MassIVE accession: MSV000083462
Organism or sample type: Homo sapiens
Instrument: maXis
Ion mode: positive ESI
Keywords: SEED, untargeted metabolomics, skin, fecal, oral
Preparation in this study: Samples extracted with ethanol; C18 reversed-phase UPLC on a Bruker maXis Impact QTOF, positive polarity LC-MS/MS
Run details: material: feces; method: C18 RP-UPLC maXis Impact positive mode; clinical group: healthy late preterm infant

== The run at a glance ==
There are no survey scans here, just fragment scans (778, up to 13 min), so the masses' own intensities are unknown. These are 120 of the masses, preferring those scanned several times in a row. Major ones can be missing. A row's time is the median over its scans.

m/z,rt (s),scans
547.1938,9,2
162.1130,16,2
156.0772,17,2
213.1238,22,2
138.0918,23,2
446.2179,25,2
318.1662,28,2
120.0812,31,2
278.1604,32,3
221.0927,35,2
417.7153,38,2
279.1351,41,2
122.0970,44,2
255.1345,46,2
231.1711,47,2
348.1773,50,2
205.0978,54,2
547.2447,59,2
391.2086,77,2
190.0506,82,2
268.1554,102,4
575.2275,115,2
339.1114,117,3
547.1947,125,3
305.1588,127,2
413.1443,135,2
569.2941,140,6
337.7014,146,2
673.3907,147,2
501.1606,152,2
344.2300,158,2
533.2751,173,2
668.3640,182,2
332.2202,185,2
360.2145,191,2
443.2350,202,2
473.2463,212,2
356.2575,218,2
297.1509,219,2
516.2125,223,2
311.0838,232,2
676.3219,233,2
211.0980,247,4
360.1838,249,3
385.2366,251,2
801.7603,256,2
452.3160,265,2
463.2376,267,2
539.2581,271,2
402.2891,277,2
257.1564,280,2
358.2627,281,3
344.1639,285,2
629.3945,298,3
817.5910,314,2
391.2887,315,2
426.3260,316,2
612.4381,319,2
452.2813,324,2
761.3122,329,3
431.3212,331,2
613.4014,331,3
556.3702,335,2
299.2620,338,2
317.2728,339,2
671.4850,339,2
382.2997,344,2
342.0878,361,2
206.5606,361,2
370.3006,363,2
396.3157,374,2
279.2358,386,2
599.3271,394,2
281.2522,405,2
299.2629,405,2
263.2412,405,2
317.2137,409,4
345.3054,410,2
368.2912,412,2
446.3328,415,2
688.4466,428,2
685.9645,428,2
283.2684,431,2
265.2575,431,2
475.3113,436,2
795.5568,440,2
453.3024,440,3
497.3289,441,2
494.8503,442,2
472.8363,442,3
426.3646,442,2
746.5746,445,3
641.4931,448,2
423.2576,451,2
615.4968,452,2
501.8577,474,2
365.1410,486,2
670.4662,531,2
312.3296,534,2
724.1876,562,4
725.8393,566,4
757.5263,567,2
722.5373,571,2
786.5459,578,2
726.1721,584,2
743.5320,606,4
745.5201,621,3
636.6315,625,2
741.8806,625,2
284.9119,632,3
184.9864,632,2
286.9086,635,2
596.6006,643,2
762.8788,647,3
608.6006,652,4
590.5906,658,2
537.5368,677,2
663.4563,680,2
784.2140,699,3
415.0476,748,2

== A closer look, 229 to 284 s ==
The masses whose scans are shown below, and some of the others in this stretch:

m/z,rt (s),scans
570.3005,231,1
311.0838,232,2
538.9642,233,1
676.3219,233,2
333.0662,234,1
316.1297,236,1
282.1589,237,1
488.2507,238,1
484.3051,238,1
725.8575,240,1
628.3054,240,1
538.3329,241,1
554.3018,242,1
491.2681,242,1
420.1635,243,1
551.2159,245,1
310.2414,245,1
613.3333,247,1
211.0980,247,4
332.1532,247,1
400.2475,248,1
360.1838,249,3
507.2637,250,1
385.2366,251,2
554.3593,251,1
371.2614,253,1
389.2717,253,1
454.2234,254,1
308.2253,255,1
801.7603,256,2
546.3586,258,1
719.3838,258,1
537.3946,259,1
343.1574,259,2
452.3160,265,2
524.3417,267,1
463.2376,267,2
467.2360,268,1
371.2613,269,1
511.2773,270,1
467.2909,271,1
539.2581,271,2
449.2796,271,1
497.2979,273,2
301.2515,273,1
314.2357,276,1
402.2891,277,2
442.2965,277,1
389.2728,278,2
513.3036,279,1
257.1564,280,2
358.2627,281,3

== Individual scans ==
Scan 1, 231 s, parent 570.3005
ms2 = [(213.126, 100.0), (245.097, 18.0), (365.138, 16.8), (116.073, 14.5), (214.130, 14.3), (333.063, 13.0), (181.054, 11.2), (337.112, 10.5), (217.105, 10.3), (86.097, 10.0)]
Fragment formulas: 337.112 C17H21O5S+, 217.105 C14H17S+, 213.126 C10H17N2O3+, 86.097 C5H12N+. Ion C26H44N5O7S+, likely [M+H]+ of C26H43N5O7S; structure open. Estimated probability 0.78.

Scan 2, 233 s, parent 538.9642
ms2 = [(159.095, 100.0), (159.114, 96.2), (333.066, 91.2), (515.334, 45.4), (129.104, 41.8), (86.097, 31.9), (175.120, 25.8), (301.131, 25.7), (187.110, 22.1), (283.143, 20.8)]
Low-mass fragments fit 129.104 C6H13N2O+, 86.097 C5H12N+. Often a marker: 86.097 (leucine or isoleucine immonium); isomers are possible.

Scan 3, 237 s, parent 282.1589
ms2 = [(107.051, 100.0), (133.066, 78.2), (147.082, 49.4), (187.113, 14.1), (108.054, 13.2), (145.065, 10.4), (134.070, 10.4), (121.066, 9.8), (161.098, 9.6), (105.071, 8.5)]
Low-mass fragments fit 121.066 C8H9O+, 107.051 C7H7O+, 105.071 C8H9+.

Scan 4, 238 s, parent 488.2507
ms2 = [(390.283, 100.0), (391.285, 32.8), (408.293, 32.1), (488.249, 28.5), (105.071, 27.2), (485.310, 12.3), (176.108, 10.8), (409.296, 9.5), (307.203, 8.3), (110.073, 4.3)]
Formula candidates: C24H42NO5S2+ 0.25. Mass differences fit SO3 to 408.293. Low-mass fragments fit 105.071 C8H9+.

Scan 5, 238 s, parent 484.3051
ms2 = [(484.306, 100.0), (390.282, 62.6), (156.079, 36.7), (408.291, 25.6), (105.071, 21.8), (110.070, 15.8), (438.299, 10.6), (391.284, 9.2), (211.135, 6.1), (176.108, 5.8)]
Mass differences fit CH2O2 to 438.299. Low-mass fragments fit 105.071 C8H9+.

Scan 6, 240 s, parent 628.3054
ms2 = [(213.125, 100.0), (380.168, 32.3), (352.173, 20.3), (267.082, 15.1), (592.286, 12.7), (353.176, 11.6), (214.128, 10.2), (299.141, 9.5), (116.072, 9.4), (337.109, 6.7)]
Mass differences fit 2 H2O to 592.286. Low-mass fragments fit 116.072 C5H10NO2+.

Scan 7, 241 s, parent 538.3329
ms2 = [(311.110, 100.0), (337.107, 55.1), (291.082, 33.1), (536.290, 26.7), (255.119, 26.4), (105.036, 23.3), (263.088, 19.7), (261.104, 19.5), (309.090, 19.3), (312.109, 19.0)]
Unknown.

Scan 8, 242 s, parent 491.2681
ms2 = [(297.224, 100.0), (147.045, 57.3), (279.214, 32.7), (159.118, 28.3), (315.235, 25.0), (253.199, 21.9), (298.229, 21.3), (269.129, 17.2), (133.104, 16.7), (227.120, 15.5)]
Best ion formula, uncertain: C27H39O8+. Estimated probability 0.53.

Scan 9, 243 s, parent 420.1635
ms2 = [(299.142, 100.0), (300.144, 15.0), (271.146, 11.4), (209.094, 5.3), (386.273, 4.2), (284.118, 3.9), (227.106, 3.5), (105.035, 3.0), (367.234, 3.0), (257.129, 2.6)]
Ion C20H26N3O5S+, likely [M+H]+ of C20H25N3O5S; structure open. Estimated probability 0.74.

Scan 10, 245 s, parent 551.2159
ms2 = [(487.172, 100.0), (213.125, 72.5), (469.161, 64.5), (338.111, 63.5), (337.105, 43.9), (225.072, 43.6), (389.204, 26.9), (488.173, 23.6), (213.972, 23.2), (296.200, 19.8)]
No confident match or formula.

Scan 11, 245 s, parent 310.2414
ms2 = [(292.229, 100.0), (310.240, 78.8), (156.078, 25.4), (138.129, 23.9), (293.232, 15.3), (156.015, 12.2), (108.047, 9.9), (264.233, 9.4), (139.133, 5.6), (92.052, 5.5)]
Best ion formula, uncertain: C18H32NO3+. A better scan would help confirm this. Estimated probability 0.67.

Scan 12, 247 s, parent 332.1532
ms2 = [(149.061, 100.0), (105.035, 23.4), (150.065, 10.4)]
Diethylene glycol dibenzoate, O=C(OCCOCCOC(=O)c1ccccc1)c1ccccc1; C18H18O5, [M+NH4]+. No standard was run. Estimated probability 0.97.
Ranked candidates for C18H18O5 [M+NH4]+:
Diethylene glycol dibenzoate, O=C(OCCOCCOC(=O)c1ccccc1)c1ccccc1 0.97
something else 0.03

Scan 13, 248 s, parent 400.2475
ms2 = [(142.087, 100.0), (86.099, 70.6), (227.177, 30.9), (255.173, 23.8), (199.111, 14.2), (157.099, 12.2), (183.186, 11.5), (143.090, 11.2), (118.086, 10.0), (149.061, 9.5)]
Low-mass fragments fit 118.086 C5H12NO2+.

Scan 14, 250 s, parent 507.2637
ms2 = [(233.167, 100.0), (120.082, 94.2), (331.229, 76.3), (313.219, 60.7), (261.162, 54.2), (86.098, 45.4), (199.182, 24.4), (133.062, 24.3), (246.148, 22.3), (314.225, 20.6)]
Mass differences fit C6H8O6 to 331.229. Low-mass fragments fit 120.082 C8H10N+, 86.098 C5H12N+. Often a marker: 120.082 (phenylalanine immonium), 86.098 (leucine or isoleucine immonium); isomers are possible.

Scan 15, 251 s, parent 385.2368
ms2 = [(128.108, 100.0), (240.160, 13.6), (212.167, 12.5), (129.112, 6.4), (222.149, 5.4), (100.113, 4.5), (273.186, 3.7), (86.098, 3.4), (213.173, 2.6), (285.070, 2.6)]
Best ion formula, uncertain: C22H34NaO4+. Another ion of the same compound would help confirm this. Much of the strong signal is not assigned to this ion.

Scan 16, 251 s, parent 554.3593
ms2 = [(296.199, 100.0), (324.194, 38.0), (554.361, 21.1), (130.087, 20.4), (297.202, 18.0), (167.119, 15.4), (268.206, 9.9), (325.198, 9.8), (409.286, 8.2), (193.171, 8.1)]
Not annotated.

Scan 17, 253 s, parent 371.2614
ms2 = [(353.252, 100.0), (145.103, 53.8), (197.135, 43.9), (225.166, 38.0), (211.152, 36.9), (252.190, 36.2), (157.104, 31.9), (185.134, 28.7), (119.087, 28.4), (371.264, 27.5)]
The ion is C24H35O3+. Estimated probability 0.99.

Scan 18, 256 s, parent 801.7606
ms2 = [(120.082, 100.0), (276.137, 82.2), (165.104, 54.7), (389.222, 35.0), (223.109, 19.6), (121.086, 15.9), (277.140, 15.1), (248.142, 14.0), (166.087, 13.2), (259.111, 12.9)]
Low-mass fragments fit 120.082 C8H10N+. Often a marker: 120.082 (phenylalanine immonium); isomers are possible.

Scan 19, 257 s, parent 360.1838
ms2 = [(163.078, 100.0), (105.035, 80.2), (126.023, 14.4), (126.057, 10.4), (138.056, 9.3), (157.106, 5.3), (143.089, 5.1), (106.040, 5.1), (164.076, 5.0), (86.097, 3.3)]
Tentatively Di(propylene glycol) dibenzoate, CC(COCC(C)OC(=O)c1ccccc1)OC(=O)c1ccccc1 (C20H22O5, [M+NH4]+). Estimated probability 0.61. Class: Benzene and substituted derivatives.
Ranked candidates for C20H22O5 [M+NH4]+:
Di(propylene glycol) dibenzoate, CC(COCC(C)OC(=O)c1ccccc1)OC(=O)c1ccccc1 0.61
2-(2-benzoyloxypropoxy)propyl benzoate, CC(COC(=O)c1ccccc1)OCC(C)OC(=O)c1ccccc1 0.14
2-(1-benzoyloxypropan-2-yloxy)propyl benzoate, CC(COC(=O)c1ccccc1)OC(C)COC(=O)c1ccccc1 0.06
3-(3-benzoyloxypropoxy)propyl benzoate, O=C(OCCCOCCCOC(=O)c1ccccc1)c1ccccc1 0.04
something else 0.15

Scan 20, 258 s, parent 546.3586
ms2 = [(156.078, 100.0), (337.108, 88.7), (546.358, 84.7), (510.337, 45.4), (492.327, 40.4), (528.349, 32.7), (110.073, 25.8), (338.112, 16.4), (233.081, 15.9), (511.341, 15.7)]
Likely His-CA, CC(CCC(=O)NC(Cc1cnc[nH]1)C(=O)O)C1CCC2C3C(O)CC4CC(O)CCC4(C)C3CC(O)C12C or a close isomer (C30H47N3O6, [M+H]+). Estimated probability 0.88.
Ranked candidates for C30H47N3O6 [M+H]+:
His-CA, CC(CCC(=O)NC(Cc1cnc[nH]1)C(=O)O)C1CCC2C3C(O)CC4CC(O)CCC4(C)C3CC(O)C12C 0.26
CC(CCC(=O)c1ncc(CC(N)C(=O)O)[nH]1)C1CCC2C3C(O)CC4CC(O)CCC4(C)C3CC(O)C12C 0.06
something else 0.68

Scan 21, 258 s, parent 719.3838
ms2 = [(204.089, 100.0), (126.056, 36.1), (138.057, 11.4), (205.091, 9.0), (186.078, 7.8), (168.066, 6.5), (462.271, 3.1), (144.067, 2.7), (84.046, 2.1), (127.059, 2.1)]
Best ion formula, uncertain: C34H59N2O12S+. Estimated probability 0.50.

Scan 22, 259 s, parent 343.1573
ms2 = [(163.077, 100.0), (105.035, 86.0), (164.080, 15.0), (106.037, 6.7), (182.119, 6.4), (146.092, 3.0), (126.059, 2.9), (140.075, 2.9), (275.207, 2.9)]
Peaks explained: 163.077 C10H11O2+, 105.035 C7H5O+. Tentatively Di(propylene glycol) dibenzoate, CC(COCC(C)OC(=O)c1ccccc1)OC(=O)c1ccccc1 (C20H22O5, [M+H]+). Estimated probability 0.61. Class: Benzene and substituted derivatives.
Ranked candidates for C20H22O5 [M+H]+:
Di(propylene glycol) dibenzoate, CC(COCC(C)OC(=O)c1ccccc1)OC(=O)c1ccccc1 0.61
2-(2-benzoyloxypropoxy)propyl benzoate, CC(COC(=O)c1ccccc1)OCC(C)OC(=O)c1ccccc1 0.11
3-(3-benzoyloxypropoxy)propyl benzoate, O=C(OCCCOCCCOC(=O)c1ccccc1)c1ccccc1 0.10
2-(1-benzoyloxypropan-2-yloxy)propyl benzoate, CC(COC(=O)c1ccccc1)OC(C)COC(=O)c1ccccc1 0.09
something else 0.09

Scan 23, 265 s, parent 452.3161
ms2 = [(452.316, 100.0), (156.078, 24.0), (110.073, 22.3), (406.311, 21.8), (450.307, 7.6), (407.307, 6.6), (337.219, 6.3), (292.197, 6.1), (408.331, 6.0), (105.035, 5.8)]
Ion C24H42N3O5+, likely [M+H]+ of C24H41N3O5; structure open. A better scan would help confirm this. Estimated probability 0.89.
Ranked candidates for C24H41N3O5 [M+H]+:
O=C(O)CCCCCCCCCCCCCCCCC(=O)NC(Cc1cnc[nH]1)C(=O)O (in silico) 0.11
O=C(CCCCCCCC1OC1CCCCCCCCO)NC(Cc1cnc[nH]1)C(=O)O (in silico) 0.04
something else 0.85

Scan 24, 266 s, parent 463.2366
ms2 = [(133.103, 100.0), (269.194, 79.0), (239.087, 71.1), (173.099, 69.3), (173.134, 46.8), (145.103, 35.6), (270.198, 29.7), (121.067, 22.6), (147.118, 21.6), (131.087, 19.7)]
Peaks explained: 239.087 C19H11+, 133.103 C10H13+. Best ion formula, uncertain: C25H35O8+. Estimated probability 0.78.
Ranked candidates for C25H34O8 [M+H]+:
6-dehydrotestosterone 17-glucosiduronic acid, CC12CCC(=O)C=C1C=CC1C2CCC2(C)C(OC3OC(C(=O)O)C(O)C(O)C3O)CCC12 0.32
CC(=O)OC1CCC2C3CCC4=CC(=O)CCC4(C)C3C(OC(=O)CCOC(=O)O)CC12C 0.07
CC12CCC3C(CC=C4C=C(OC5OC(C(=O)O)C(O)C(O)C5O)CCC43C)C1CCC2=O 0.04
something else 0.57

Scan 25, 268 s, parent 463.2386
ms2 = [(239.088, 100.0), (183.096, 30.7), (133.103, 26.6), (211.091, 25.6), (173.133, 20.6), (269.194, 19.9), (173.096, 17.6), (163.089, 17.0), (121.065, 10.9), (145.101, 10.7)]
Best ion formula, uncertain: C25H35O8+. A better scan would help confirm this. Estimated probability 0.75.
Ranked candidates for C25H34O8 [M+H]+:
6-dehydrotestosterone 17-glucosiduronic acid, CC12CCC(=O)C=C1C=CC1C2CCC2(C)C(OC3OC(C(=O)O)C(O)C(O)C3O)CCC12 0.23
CC(=O)OC1CCC2C3CCC4=CC(=O)CCC4(C)C3C(OC(=O)CCOC(=O)O)CC12C 0.05
CC12CCC3C(CC=C4C=C(OC5OC(C(=O)O)C(O)C(O)C5O)CCC43C)C1CCC2=O 0.03
something else 0.69

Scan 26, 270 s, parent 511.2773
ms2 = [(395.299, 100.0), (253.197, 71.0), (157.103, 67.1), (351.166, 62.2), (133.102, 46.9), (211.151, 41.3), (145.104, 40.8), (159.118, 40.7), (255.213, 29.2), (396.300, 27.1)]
Assigned product ions: 395.299 C24H43O2S+, 351.166 C19H27O4S+, 253.197 C19H25+, 211.151 C13H23S+, 157.103 C12H13+, 133.102 C10H13+. Ion C27H43O7S+, likely [M+H]+ of C27H42O7S; structure open. Estimated probability 0.74.

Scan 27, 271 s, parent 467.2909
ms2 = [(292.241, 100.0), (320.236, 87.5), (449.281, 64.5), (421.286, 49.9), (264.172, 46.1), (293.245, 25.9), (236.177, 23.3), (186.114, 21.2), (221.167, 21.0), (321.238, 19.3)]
Best ion formula, uncertain: C23H39N4O6+. Estimated probability 0.56.

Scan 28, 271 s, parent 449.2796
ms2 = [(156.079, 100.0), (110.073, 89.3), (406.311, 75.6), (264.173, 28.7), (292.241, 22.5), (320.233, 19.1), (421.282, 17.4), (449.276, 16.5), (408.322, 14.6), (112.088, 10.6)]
Best ion formula, uncertain: C23H37N4O5+. Estimated probability 0.77.

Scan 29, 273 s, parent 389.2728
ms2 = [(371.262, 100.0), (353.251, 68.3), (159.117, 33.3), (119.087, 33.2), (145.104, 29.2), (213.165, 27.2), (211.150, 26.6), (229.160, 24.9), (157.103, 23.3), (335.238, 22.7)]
Assigned ions: 371.262 C24H35O3+, 353.251 C24H33O2+, 213.165 C16H21+, 211.150 C16H19+, 159.117 C12H15+, 119.087 C9H11+. Ion C24H37O4+, likely [M+H-2H2O]+ of C24H40O6; structure open. Estimated probability 0.81. Class: Steroids and steroid derivatives.
Ranked candidates:
3beta,7alpha,12alpha-Trihydroxychol-5-en-24-oic Acid, CC(CCC(=O)O)C1CCC2C3C(O)C=C4CC(O)CCC4(C)C3CC(O)C12C as [M+H-H2O]+ 0.11
CC(CCC(=O)O)C1CCC2C3C(O)C(O)C4CC(O)CCC4(C)C3CC(O)C12C as [M+H-2H2O]+ 0.05
CC(CCC(=O)O)C1CCC2C3C(=O)C(O)C4CC(O)CCC4(C)C3CCC12C as [M+H-H2O]+ 0.04
something else 0.80

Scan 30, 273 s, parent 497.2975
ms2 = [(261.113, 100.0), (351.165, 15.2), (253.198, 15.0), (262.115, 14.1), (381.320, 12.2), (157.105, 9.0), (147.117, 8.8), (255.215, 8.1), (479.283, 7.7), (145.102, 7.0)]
The ion is C27H45O6S+. A better scan would help confirm this. Estimated probability 0.92.

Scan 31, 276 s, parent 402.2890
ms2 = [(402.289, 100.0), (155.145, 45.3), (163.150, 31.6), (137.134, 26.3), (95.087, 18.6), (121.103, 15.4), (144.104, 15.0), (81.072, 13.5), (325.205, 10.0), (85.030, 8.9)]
Peaks explained: 163.150 C12H19+, 155.145 C10H19O+, 137.134 C10H17+, 95.087 C7H11+. Ion C21H40NO6+, likely [M+H]+ of C21H39NO6; structure open. Estimated probability 0.90.

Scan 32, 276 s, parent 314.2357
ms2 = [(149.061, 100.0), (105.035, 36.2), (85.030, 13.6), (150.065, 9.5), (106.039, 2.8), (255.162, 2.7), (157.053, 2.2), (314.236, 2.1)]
Best ion formula, uncertain: C17H32NO4+. A better scan would help confirm this. Estimated probability 0.82.

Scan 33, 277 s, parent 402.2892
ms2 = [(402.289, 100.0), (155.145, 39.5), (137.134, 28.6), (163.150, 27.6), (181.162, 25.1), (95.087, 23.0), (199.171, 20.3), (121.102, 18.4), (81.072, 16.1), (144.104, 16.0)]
Ion C21H40NO6+, likely [M+H]+ of C21H39NO6; structure open. Estimated probability 0.90.

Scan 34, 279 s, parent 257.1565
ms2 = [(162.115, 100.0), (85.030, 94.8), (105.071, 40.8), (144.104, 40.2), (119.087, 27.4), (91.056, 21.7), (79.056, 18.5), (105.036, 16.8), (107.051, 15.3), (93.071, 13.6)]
The ion is C17H21O2+. A better scan would help confirm this.

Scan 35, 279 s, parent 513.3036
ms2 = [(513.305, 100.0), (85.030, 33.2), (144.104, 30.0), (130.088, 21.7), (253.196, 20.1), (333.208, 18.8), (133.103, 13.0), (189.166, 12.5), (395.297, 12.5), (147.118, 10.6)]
Assigned ions: 144.104 C7H14NO2+, 130.088 C6H12NO2+, 85.030 C4H5O2+. Best ion formula, uncertain: C26H45N2O6S+. Estimated probability 0.56.
Ranked candidates for C26H44N2O6S [M+H]+:
CCCCCCCC=CC=CC=CC(CC(=O)OC(CC(=O)[O-])C[N+](C)(C)C)SCC(N)C(=O)O (in silico) 0.15
something else 0.85

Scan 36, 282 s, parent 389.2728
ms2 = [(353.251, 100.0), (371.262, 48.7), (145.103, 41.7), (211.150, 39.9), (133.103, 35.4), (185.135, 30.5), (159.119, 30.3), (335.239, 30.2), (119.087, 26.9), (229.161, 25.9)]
Ion C24H37O4+, likely [M+H-2H2O]+ of C24H40O6; structure open. Estimated probability 0.82.
Ranked candidates:
3beta,7alpha,12alpha-Trihydroxychol-5-en-24-oic Acid, CC(CCC(=O)O)C1CCC2C3C(O)C=C4CC(O)CCC4(C)C3CC(O)C12C as [M+H-H2O]+ 0.11
CC(CCC(=O)O)C1CCC2C3C(O)C(O)C4CC(O)CCC4(C)C3CC(O)C12C as [M+H-2H2O]+ 0.05
CC(CCC(=O)O)C1CCC2C3C(=O)C(O)C4CC(O)CCC4(C)C3CCC12C as [M+H-H2O]+ 0.04
something else 0.80

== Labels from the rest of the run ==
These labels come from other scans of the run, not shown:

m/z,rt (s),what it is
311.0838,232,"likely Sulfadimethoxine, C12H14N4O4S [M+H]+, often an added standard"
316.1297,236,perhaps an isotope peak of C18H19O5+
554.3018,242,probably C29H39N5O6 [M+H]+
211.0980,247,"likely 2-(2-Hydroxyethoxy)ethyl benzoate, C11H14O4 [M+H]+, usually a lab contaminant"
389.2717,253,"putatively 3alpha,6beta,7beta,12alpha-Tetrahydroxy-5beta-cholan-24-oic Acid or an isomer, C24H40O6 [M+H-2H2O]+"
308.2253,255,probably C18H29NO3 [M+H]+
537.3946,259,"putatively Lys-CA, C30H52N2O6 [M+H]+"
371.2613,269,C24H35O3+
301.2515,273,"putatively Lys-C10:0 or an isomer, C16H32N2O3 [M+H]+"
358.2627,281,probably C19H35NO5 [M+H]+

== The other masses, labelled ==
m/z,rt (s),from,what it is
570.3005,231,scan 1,probably C26H43N5O7S [M+H]+
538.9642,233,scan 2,unassigned
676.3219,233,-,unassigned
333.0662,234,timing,"probably [M+Na]+ of the molecule that gives 311.0838 (likely Sulfadimethoxine), often an added standard"
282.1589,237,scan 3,unassigned
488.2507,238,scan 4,unassigned
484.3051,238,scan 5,unassigned
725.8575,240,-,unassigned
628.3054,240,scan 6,unassigned
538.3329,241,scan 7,unassigned
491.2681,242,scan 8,tentatively C27H39O8+
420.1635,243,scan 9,probably C20H25N3O5S [M+H]+
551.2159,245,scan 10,unassigned
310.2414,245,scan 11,tentatively C18H32NO3+
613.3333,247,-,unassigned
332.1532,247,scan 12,"Diethylene glycol dibenzoate, C18H18O5 [M+NH4]+, usually a lab contaminant"
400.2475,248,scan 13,unassigned
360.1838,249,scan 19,"tentatively Di(propylene glycol) dibenzoate, C20H22O5 [M+NH4]+, usually a lab contaminant"
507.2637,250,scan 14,unassigned
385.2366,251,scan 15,tentatively C22H34NaO4+ (the spectrum may be mixed)
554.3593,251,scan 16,unassigned
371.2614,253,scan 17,C24H35O3+
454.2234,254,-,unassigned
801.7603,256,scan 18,unassigned
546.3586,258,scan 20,"likely His-CA or an isomer, C30H47N3O6 [M+H]+"
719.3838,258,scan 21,tentatively C34H59N2O12S+
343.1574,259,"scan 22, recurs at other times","tentatively Di(propylene glycol) dibenzoate, C20H22O5 [M+H]+, usually a lab contaminant (perhaps background, or a peak's tail)"
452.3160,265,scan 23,probably C24H41N3O5 [M+H]+
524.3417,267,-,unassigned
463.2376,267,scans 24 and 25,tentatively C25H35O8+
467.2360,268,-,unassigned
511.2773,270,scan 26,probably C27H42O7S [M+H]+
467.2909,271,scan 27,tentatively C23H39N4O6+
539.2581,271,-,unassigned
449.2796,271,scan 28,tentatively C23H37N4O5+
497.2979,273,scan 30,probably C27H45O6S+
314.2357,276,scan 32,tentatively C17H32NO4+
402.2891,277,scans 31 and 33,probably C21H39NO6 [M+H]+
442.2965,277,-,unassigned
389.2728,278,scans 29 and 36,probably C24H40O6 [M+H-2H2O]+
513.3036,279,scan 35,tentatively C26H45N2O6S+
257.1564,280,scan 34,probably C17H21O2+

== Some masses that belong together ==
- At 232 s, 2 masses probably come from one molecule, likely Sulfadimethoxine (C12H14N4O4S), often an added standard: 311.0838 [M+H]+ and 333.0662 [M+Na]+.